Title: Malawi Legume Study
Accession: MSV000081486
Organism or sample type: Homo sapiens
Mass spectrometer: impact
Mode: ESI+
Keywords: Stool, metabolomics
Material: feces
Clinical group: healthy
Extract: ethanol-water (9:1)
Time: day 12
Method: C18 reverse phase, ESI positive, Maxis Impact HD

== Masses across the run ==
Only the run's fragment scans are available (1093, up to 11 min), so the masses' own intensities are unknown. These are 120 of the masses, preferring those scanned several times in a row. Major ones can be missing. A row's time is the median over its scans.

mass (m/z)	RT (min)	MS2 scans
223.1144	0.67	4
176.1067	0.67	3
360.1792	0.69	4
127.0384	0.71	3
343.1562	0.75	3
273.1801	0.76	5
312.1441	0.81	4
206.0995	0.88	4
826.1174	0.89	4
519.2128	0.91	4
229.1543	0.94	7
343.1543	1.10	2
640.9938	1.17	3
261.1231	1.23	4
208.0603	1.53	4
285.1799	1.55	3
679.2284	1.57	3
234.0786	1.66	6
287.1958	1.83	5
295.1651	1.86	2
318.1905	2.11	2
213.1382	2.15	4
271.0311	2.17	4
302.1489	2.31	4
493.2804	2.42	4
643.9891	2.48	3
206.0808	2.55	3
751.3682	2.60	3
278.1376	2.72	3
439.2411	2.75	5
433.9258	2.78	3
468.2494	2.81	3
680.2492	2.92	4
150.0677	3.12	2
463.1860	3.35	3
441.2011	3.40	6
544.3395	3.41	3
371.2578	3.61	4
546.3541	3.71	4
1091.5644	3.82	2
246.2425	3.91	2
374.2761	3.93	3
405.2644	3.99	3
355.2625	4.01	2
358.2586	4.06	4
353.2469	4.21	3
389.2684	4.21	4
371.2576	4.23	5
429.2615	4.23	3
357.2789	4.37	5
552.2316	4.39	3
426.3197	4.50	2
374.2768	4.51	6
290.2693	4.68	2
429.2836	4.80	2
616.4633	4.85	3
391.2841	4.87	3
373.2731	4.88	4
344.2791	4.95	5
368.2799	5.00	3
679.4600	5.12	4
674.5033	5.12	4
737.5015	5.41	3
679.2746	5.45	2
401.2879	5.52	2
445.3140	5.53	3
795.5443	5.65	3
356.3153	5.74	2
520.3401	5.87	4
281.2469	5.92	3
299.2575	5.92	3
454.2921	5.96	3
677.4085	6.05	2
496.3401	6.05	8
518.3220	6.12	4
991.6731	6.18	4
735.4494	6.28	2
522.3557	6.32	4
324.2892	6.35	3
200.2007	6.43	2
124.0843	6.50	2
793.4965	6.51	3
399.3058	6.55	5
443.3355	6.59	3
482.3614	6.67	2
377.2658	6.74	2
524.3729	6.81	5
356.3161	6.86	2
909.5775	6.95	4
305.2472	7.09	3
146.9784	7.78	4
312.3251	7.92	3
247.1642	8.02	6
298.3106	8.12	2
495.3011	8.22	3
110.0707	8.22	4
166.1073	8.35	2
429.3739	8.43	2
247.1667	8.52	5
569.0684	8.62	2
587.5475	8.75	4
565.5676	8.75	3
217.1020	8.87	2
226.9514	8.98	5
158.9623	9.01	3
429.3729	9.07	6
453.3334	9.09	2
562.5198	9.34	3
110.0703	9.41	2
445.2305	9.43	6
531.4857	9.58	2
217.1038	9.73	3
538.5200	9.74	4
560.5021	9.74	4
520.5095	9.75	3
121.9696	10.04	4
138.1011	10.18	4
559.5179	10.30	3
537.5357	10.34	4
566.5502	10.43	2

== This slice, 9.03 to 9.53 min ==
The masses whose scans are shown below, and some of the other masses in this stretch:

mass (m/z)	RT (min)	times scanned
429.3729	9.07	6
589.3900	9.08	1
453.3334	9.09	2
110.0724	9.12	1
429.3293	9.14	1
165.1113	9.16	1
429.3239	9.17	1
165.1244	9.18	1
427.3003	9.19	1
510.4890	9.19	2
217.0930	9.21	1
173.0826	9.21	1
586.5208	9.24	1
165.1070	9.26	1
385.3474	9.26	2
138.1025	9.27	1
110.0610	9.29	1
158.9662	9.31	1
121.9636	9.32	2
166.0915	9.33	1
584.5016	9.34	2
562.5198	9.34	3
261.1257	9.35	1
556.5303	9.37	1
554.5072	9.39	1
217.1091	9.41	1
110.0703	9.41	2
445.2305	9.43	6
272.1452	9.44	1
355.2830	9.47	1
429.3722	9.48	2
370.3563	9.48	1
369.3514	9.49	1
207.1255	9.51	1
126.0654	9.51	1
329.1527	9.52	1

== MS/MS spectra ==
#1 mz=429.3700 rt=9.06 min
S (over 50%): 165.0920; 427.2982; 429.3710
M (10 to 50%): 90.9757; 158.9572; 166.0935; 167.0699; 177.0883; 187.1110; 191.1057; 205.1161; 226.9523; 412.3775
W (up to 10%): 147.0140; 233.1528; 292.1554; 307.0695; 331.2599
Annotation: The ion is C29H49O2+. A better scan would help confirm this.

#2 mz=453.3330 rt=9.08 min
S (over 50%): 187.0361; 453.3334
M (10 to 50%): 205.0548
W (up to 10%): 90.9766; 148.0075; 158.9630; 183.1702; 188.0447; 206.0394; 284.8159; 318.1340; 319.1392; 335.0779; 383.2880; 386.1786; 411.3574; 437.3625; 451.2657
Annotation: Ion formula probably C30H45O3+. A better scan would help confirm this.

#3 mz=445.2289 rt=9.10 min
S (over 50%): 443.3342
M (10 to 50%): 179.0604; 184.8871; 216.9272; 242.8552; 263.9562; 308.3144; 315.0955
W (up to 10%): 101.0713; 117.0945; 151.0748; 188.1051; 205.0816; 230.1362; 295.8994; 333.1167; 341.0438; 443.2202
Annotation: By mass alone: 101.0713 C4H9N2O+.

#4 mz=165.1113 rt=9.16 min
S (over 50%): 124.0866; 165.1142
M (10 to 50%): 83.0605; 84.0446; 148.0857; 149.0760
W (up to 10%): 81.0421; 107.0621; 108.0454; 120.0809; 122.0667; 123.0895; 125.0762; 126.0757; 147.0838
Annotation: Mass differences fit NH3 to 148.0857. By mass alone: 83.0605 C4H7N2+. Tentative formulas, best first: C6H14N4Na+, score 0.16.

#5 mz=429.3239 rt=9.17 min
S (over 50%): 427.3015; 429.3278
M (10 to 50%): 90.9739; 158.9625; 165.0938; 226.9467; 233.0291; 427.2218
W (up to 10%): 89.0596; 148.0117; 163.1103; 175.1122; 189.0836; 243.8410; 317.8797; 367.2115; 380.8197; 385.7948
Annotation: By mass alone: 89.0596 C4H9O2+.

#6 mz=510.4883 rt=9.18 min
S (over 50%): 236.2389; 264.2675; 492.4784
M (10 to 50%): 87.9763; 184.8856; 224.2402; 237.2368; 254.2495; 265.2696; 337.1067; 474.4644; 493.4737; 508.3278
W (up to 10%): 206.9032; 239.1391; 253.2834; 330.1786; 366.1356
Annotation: Ion C32H64NO3+, likely [M+H]+ of C32H63NO3; structure open. Likely class: Sphingolipids.
Assigned peaks: 492.4784 = C32H62NO2+; 474.4644 = C32H60NO+; 264.2675 = C18H34N+; 254.2495 = C16H32NO+; 236.2389 = C16H30N+

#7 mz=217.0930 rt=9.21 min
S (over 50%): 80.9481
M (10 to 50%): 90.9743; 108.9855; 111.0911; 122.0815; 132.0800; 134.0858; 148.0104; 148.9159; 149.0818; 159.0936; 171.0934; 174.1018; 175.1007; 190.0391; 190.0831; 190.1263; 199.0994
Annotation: Mass differences fit HCN to 190.0831. By mass alone: 122.0815 C4H12NO3+.

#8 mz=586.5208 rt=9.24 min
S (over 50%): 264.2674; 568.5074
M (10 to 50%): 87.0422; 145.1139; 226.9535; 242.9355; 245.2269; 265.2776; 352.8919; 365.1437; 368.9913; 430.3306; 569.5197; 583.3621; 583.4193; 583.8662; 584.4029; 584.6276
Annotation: Likely the lipid Cer 38:5;O2 (C38H67NO3, [M+H]+).
Assigned peaks: 568.5074 = C38H66NO2+; 430.3306 = C27H44NO3+; 264.2674 = C18H34N+; 245.2269 = C18H29+

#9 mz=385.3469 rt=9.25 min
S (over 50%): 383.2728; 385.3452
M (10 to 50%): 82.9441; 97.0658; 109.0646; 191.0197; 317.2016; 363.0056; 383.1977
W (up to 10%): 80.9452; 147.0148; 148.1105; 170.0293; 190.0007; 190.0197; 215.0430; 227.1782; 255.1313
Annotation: Ion formula probably C27H45O+.

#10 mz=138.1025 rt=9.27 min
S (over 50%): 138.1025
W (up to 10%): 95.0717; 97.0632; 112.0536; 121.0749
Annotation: Ion C7H12N3+, likely [M+H]+ of C7H11N3; structure open.

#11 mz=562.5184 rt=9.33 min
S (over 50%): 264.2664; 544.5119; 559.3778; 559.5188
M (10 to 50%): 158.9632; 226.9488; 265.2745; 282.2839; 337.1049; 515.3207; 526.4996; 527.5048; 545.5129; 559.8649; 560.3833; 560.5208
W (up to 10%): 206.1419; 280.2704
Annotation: The ion is C36H68NO3+. A better scan would help confirm this.

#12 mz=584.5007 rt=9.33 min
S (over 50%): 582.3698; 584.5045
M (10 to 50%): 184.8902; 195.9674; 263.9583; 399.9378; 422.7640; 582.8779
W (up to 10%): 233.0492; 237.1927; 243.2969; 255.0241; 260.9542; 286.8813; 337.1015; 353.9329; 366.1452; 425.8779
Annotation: The ion is C36H67NNaO3+. This ion alone may not settle the call.

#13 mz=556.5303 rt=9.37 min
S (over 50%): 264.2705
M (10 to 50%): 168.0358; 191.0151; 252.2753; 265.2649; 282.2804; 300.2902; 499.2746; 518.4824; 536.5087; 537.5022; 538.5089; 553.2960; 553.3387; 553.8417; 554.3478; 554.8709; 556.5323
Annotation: A weak lead: Cer 34:0;O3, C34H69NO4, [M+H]+.

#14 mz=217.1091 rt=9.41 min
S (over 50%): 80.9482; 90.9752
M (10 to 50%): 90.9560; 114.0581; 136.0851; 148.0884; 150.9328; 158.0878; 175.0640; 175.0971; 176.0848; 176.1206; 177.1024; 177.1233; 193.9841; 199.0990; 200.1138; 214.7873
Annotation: Reads as inorganic or metal-containing ion. A better scan would help confirm this.

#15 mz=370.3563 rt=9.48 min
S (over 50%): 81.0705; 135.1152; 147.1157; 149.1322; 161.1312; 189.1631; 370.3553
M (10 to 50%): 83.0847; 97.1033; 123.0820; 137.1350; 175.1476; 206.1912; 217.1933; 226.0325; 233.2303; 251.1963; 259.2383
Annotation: Ion formula probably C27H45+. What was isolated is the M+1 isotope of that ion.

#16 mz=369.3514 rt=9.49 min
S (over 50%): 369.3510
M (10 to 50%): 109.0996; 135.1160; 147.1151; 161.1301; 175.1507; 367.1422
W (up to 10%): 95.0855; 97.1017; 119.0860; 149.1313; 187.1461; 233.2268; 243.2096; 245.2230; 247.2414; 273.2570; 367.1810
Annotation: The ion is C27H45+.

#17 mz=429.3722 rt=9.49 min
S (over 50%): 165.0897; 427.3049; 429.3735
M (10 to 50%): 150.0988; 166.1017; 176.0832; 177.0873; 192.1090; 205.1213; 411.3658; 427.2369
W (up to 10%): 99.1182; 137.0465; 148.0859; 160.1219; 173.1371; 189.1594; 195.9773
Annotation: Ion formula probably C29H49O2+.

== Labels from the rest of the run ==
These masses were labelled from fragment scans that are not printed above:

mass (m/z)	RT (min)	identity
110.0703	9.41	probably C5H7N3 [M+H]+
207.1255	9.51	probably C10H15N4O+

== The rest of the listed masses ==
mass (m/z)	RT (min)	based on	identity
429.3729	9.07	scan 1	probably C29H49O2+
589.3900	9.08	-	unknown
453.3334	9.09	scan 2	tentatively C30H45O3+
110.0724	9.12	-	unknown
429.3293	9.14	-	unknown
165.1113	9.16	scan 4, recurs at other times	unknown (perhaps background, or a peak's tail)
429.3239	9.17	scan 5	unknown
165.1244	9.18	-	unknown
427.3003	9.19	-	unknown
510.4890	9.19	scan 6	probably C32H63NO3 [M+H]+
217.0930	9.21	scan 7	unknown
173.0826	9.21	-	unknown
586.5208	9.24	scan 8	likely Cer 38:5;O2, C38H67NO3 [M+H]+
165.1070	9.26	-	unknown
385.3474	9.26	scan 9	tentatively C27H45O+
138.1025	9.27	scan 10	probably C7H11N3 [M+H]+
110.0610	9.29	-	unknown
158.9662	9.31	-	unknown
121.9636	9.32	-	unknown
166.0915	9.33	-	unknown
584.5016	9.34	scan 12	probably C36H67NNaO3+
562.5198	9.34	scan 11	probably C36H68NO3+
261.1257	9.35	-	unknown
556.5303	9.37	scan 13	tentatively Cer 34:0;O3, C34H69NO4 [M+H]+
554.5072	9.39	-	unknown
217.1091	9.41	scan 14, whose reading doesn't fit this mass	unknown
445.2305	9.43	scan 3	unknown
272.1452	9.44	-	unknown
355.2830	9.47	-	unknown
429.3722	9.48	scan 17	tentatively C29H49O2+
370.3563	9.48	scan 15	perhaps an isotope peak of C27H45+
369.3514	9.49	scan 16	probably C27H45+
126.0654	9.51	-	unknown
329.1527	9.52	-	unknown